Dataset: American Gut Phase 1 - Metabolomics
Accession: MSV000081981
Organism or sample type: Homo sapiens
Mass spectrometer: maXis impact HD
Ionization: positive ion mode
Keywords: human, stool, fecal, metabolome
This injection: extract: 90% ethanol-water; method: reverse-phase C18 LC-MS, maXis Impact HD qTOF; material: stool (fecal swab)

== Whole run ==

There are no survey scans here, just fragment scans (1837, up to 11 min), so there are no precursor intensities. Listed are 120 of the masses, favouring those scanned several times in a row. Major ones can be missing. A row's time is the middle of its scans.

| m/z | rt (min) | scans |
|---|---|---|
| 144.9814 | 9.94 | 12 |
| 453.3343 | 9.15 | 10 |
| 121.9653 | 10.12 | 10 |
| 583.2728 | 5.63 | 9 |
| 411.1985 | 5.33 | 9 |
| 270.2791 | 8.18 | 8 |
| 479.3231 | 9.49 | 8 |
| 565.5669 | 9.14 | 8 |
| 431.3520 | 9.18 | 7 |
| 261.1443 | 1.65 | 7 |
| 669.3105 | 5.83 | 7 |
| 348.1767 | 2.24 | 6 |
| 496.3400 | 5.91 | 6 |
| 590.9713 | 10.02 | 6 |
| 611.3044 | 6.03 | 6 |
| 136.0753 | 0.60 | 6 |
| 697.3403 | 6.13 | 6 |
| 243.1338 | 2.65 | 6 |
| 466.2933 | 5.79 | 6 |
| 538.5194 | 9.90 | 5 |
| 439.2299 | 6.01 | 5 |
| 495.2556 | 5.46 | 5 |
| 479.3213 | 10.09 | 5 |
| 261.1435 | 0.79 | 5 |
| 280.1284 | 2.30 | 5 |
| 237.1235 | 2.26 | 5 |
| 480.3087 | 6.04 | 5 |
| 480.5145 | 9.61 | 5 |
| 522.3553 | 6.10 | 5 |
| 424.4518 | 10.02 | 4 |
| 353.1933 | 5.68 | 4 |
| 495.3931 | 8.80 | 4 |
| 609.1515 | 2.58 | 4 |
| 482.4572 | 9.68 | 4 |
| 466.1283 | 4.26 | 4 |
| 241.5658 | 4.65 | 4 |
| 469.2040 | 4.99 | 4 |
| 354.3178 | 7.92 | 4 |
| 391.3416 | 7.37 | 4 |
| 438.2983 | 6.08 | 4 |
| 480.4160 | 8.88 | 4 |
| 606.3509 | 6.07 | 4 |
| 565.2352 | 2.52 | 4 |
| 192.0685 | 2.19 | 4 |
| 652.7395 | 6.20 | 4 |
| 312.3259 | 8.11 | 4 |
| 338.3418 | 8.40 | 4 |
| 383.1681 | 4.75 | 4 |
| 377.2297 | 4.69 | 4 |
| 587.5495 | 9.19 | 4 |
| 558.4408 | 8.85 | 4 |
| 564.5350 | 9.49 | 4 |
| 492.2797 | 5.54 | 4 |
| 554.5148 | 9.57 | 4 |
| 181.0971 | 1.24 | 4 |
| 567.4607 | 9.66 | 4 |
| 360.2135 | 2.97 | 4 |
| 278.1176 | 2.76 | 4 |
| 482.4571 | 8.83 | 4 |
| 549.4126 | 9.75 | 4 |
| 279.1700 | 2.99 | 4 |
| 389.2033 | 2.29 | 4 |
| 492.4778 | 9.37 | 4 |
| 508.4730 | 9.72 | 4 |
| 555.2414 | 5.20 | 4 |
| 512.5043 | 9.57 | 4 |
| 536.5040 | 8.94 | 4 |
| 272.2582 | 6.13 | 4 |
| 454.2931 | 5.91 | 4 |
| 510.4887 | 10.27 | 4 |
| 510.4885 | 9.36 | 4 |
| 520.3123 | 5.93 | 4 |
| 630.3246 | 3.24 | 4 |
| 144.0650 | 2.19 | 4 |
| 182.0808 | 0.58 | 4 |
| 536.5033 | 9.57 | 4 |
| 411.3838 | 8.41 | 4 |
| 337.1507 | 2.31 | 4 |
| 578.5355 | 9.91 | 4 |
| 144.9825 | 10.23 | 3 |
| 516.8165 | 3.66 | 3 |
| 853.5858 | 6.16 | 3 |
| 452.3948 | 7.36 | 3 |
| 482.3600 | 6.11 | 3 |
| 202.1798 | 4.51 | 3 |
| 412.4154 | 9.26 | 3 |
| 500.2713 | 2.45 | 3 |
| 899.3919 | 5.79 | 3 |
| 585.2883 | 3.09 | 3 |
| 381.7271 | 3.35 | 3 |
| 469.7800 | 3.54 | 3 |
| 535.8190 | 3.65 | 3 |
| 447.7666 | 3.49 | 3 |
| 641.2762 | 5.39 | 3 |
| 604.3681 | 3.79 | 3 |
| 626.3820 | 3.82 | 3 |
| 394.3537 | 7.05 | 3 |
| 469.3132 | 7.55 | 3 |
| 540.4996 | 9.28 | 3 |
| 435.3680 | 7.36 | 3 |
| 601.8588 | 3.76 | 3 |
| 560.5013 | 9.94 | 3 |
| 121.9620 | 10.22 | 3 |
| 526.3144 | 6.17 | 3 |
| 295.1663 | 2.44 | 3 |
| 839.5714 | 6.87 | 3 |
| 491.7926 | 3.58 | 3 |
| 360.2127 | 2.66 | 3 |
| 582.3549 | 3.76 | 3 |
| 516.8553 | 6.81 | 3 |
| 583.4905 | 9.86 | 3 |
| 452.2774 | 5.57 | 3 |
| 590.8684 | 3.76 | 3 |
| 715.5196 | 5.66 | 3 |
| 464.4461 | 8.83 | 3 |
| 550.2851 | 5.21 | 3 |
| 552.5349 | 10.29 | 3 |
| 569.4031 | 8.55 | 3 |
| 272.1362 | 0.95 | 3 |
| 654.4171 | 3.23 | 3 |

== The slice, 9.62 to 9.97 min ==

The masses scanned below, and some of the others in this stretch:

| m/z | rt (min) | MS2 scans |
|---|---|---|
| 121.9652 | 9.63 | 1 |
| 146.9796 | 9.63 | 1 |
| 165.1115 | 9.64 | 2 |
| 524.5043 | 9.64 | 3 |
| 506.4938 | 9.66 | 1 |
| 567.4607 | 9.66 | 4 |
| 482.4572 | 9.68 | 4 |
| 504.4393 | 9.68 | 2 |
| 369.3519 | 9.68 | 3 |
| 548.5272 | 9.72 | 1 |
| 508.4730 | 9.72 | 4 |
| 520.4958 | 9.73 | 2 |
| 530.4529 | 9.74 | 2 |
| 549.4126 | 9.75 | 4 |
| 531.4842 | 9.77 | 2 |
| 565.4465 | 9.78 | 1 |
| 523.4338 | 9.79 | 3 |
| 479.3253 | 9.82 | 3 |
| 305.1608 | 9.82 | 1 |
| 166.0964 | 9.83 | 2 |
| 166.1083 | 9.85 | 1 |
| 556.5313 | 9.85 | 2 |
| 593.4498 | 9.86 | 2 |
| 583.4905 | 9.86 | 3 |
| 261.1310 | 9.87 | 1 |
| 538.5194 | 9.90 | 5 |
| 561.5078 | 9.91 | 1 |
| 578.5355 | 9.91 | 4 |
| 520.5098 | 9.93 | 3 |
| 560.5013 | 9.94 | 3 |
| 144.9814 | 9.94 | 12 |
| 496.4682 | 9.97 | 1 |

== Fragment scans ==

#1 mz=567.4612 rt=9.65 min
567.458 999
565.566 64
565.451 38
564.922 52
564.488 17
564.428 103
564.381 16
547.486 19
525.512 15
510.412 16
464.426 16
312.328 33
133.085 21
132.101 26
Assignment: Unassigned.

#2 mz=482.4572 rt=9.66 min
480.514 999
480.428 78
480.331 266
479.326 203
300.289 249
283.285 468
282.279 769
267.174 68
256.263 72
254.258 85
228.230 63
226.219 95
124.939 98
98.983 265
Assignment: Ion formula C30H60NO3+; adduct and structure open. A better scan would help confirm this.

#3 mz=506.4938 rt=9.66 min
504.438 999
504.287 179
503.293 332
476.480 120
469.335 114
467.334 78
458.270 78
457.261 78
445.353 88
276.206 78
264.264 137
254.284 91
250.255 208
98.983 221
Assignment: Ion formula C33H64NO2+; adduct and structure open. A better scan would help confirm this. Some main peaks are unassigned, so the spectrum may be mixed.

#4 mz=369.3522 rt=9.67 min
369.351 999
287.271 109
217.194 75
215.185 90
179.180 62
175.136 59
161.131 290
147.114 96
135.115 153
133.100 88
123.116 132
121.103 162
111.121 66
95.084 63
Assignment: Ion formula C27H45+; adduct and structure open.

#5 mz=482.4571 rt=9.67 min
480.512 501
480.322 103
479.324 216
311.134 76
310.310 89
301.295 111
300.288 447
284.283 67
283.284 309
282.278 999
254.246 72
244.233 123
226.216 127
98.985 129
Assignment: Likely formula C30H59NO3 ([M+H]+, ion C30H60NO3+).
Annotated peaks:
  310.310 = C20H40NO+
  300.288 = C18H38NO2+
  282.278 = C18H36NO+
  254.246 = C16H32NO+
  226.216 = C14H28NO+

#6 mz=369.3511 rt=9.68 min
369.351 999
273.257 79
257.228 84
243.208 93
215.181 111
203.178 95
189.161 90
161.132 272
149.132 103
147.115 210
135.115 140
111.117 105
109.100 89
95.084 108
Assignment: Ion formula C27H45+; adduct and structure open.

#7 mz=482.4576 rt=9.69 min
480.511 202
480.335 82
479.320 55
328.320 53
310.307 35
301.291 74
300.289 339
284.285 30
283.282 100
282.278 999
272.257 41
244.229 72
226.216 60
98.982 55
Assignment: Likely formula C30H59NO3 ([M+H]+, ion C30H60NO3+).
Annotated peaks:
  328.320 = C20H42NO2+
  300.289 = C18H38NO2+
  282.278 = C18H36NO+
  272.257 = C16H34NO2+
  226.216 = C14H28NO+

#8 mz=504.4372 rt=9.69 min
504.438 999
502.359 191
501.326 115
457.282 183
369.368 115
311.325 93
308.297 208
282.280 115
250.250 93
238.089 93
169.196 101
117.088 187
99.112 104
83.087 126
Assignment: Appears at about the same time as scan 5, and the two masses fit one molecule, C30H59NO3, as [M+H]+ there and [M+Na]+ here. That would make the ion C30H59NNaO3+.

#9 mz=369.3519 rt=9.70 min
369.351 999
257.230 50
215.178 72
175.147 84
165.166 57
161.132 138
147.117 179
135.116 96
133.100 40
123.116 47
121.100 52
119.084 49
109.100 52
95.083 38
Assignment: Ion formula C27H45+; adduct and structure open. Likely class: Steroids and steroid derivatives.
Annotated peaks:
  369.351 = C27H45+ precursor
  215.178 = C16H23+
  175.147 = C13H19+
  161.132 = C12H17+
  147.117 = C11H15+
  135.116 = C10H15+
  133.100 = C10H13+
  123.116 = C9H15+
  121.100 = C9H13+
  109.100 = C8H13+

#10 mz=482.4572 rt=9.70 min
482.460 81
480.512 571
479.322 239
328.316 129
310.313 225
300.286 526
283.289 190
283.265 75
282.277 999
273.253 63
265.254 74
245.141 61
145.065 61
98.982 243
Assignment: Ion formula C30H60NO3+; adduct and structure open. A better scan would help confirm this. Some main peaks are unassigned, so the spectrum may be mixed.

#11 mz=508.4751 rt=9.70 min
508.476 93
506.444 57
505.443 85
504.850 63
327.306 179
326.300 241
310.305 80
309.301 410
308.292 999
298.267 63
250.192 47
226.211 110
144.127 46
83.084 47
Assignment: Tentative formulas, best first: C32H62NO3+, score 0.16.

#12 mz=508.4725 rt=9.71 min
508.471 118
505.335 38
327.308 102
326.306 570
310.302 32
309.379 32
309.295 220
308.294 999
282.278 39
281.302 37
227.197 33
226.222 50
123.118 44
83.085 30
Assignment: Tentative formulas, best first: C32H62NO3+, score 0.79. If C32H62NO3+: assigned ions: 326.306 C20H40NO2+, 308.294 C20H38NO+.

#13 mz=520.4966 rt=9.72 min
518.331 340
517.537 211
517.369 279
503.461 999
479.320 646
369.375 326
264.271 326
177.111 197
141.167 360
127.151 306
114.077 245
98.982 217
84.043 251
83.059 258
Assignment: Small ions: 84.043 C4H6NO+, 83.059 C4H7N2+. Possible markers: 84.043 (glutamate or glutamine fragment).

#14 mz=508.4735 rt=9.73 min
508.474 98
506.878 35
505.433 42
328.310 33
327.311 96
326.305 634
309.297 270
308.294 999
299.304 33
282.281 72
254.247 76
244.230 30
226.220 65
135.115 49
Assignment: Tentative formulas, best first: C32H62NO3+, score 0.84. If C32H62NO3+: assigned ions: 326.305 C20H40NO2+, 308.294 C20H38NO+, 254.247 C16H32NO+, 135.115 C10H15+.

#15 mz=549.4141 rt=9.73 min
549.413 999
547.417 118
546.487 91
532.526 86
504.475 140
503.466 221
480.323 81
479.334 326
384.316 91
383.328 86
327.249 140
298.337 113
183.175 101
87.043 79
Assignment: Tentative composition C31H58NaO6+. A better scan would help confirm this.

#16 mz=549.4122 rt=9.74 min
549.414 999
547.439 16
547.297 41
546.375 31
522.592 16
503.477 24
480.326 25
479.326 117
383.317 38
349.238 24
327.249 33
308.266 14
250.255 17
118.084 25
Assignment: Tentative composition C31H58NaO6+. A better scan would help confirm this.

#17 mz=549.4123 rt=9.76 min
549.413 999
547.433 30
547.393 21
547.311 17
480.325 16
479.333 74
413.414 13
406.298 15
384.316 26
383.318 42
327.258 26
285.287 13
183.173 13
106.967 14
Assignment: Tentative composition C31H58NaO6+.

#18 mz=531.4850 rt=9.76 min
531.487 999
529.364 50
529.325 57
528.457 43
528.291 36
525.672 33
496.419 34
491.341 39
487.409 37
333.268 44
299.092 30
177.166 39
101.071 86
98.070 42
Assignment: Tentative composition C32H64N2NaO2+. Another ion of the same compound would help confirm this.

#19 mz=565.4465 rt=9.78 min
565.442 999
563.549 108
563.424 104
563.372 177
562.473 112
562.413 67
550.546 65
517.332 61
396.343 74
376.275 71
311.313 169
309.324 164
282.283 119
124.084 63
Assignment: Tentative composition C32H62NaO6+. Another ion of the same compound would help confirm this.

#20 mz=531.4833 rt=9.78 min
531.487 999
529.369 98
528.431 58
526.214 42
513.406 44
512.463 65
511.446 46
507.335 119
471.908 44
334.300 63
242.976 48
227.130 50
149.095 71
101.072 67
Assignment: Tentative composition C32H64N2NaO2+. Another ion of the same compound would help confirm this.

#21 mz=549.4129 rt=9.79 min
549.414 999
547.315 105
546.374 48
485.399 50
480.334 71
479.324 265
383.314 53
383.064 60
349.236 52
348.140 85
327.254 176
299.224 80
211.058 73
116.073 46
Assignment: Tentative composition C31H58NaO6+. A better scan would help confirm this.

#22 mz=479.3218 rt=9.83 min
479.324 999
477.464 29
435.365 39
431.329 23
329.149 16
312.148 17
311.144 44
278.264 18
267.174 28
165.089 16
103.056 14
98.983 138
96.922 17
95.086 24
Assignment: Small ions: 95.086 C7H11+.

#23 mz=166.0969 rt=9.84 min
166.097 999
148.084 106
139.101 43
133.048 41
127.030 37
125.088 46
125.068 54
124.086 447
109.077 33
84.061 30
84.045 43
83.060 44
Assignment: Likely formula C8H11N3O ([M+H]+, ion C8H12N3O+). A better scan would help confirm this.
Chance of each structure for C8H11N3O [M+H]+:
  0.06 CC(=O)Nc1cnc(C)nc1C (in silico)
  0.05 N-(2,5-dimethylpyrimidin-4-yl)acetamide, CC(=O)Nc1nc(C)ncc1C (in silico)
  0.05 N-(4,6-dimethylpyrimidin-2-yl)acetamide, CC(=O)Nc1nc(C)cc(C)n1
  0.05 1-(4,6-dimethyl-1,3,5-triazin-2-yl)propan-2-one, CC(=O)Cc1nc(C)nc(C)n1
  0.79 none of these
Annotated peaks:
  166.097 = C8H12N3O+ precursor
  124.086 = C6H10N3+ (loss of C2H2O)
  109.077 = C6H9N2+ (loss of C2H3NO)
  83.060 = C4H7N2+ (loss of C4H5NO)

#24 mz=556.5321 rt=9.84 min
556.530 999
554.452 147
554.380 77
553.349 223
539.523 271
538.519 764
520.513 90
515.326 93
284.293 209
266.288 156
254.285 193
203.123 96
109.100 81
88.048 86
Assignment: Tentatively the lipid Cer 34:0;O3 (C34H69NO4, [M+H]+).
Annotated peaks:
  556.530 = C34H70NO4+ precursor
  538.519 = C34H68NO3+ (loss of H2O)
  284.293 = C18H38NO+
  254.285 = C17H36N+
  109.100 = C8H13+

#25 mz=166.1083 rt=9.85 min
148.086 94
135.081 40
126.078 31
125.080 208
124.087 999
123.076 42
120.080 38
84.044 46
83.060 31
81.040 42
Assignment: Tentative composition C7H12N5+. A better scan would help confirm this.
Chance of each structure for C7H11N5 [M+H]+:
  0.13 2-(4,6-dimethylpyrimidin-2-yl)guanidine, Cc1cc(C)nc(N=C(N)N)n1
  0.05 2-(2,6-dimethylpyrimidin-4-yl)guanidine, Cc1cc(N=C(N)N)nc(C)n1
  0.82 none of these
Annotated peaks:
  124.087 = C6H10N3+ (loss of CH2N2)

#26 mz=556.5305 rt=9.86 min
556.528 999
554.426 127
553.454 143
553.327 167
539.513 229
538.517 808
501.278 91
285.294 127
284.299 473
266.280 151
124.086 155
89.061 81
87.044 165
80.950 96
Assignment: Probably Cer 34:0;O3, C34H69NO4, as [M+H]+.

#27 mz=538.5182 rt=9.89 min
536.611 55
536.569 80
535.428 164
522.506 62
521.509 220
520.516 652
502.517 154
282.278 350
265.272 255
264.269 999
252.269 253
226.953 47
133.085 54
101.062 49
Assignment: Lipid: Cer 18:1;O2/16:0 (C34H67NO3, [M+H]+).
Annotated peaks:
  282.278 = C18H36NO+
  264.269 = C18H34N+
  252.269 = C17H34N+

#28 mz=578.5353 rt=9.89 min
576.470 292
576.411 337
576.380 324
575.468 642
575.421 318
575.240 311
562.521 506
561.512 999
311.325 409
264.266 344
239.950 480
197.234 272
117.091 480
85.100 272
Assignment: Small ions: 117.091 C6H13O2+, 85.100 C6H13+.

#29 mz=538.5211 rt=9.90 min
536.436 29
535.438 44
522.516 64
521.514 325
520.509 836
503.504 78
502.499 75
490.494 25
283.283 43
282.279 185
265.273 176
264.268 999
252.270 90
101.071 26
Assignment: Cer 18:1;O2/16:0, C34H67NO3, [M+H]+; ceramide by its class-specific fragments.
Annotated peaks:
  520.509 = C34H66NO2+ (loss of H2O)
  502.499 = C34H64NO+ (loss of 2 H2O)
  282.279 = C18H36NO+
  264.268 = C18H34N+

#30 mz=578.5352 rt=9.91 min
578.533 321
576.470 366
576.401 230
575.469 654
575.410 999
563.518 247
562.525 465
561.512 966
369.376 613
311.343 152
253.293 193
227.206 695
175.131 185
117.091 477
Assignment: Small ions: 117.091 C6H13O2+.

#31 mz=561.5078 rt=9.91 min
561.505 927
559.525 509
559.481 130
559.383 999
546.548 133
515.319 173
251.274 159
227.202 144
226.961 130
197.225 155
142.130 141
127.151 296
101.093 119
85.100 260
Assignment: No confident match or formula.

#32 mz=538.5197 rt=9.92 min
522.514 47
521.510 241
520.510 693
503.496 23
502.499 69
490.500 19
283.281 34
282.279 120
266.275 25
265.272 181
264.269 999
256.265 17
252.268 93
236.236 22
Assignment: Fragments are those of a ceramide. Mass fits Cer 18:1;O2/16:0, C34H67NO3, as [M+H]+. Double-bond positions are not determined.
Annotated peaks:
  520.510 = C34H66NO2+ (loss of H2O)
  502.499 = C34H64NO+ (loss of 2 H2O)
  282.279 = C18H36NO+
  264.269 = C18H34N+
  252.268 = C17H34N+

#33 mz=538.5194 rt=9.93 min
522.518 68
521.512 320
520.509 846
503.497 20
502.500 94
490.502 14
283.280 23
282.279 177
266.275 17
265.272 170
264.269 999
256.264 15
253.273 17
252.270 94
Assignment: Fragments are those of a ceramide. Mass fits Cer 18:1;O2/16:0, C34H67NO3, as [M+H]+.
Annotated peaks:
  520.509 = C34H66NO2+ (loss of H2O)
  502.500 = C34H64NO+ (loss of 2 H2O)
  282.279 = C18H36NO+
  264.269 = C18H34N+

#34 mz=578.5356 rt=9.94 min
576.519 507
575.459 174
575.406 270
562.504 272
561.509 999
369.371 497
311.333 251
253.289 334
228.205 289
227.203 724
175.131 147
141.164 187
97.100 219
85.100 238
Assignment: Mass differences fit NH3 to 561.509. Small ions: 141.164 C10H21+, 97.100 C7H13+, 85.100 C6H13+.

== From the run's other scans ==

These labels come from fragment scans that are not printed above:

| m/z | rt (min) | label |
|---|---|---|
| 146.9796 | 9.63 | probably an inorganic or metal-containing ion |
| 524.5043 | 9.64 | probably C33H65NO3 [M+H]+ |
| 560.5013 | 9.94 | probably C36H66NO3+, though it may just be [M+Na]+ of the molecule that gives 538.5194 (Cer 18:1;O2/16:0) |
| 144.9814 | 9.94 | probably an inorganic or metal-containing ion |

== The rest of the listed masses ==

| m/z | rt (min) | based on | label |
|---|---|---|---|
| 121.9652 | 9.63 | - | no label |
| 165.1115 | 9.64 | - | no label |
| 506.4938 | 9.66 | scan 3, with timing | probably [M+H-H2O]+ of the molecule that gives 524.5043 (C33H65NO3) |
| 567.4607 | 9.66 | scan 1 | no label |
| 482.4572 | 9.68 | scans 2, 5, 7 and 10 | probably C30H59NO3 [M+H]+ |
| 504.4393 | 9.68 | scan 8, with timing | probably [M+Na]+ of the molecule that gives 482.4572 (C30H59NO3) |
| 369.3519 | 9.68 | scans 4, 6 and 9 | probably C27H45+ |
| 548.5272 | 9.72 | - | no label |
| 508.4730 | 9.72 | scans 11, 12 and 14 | no label |
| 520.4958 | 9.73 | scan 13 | no label |
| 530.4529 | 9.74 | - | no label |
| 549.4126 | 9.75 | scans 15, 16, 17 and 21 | tentatively C31H58NaO6+ |
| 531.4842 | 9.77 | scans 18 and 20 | tentatively C32H64N2NaO2+ |
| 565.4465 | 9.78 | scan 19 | tentatively C32H62NaO6+ |
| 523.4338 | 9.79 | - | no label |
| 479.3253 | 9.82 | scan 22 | no label |
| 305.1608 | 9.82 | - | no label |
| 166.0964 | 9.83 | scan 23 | probably C8H11N3O [M+H]+ |
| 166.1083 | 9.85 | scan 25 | tentatively C7H12N5+ |
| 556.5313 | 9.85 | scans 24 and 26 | likely Cer 34:0;O3, C34H69NO4 [M+H]+ |
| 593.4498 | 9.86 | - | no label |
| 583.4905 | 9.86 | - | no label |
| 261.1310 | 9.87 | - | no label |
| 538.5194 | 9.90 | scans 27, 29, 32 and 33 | Cer 18:1;O2/16:0, C34H67NO3 [M+H]+ |
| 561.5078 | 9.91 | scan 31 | no label |
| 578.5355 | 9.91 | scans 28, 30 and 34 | no label |
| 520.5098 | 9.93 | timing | probably [M+H-H2O]+ of the molecule that gives 538.5194 (Cer 18:1;O2/16:0) |
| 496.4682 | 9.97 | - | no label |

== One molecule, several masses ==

- At 9.64 min, 2 masses probably come from one molecule, C33H65NO3: 524.5043 [M+H]+ and 506.4938 [M+H-H2O]+.
- At 9.68 min, 2 masses probably come from one molecule, C30H59NO3: 482.4572 [M+H]+ and 504.4393 [M+Na]+.
- At 9.90 min, 2 masses probably come from one molecule, Cer 18:1;O2/16:0 (C34H67NO3): 538.5194 [M+H]+ and 520.5098 [M+H-H2O]+.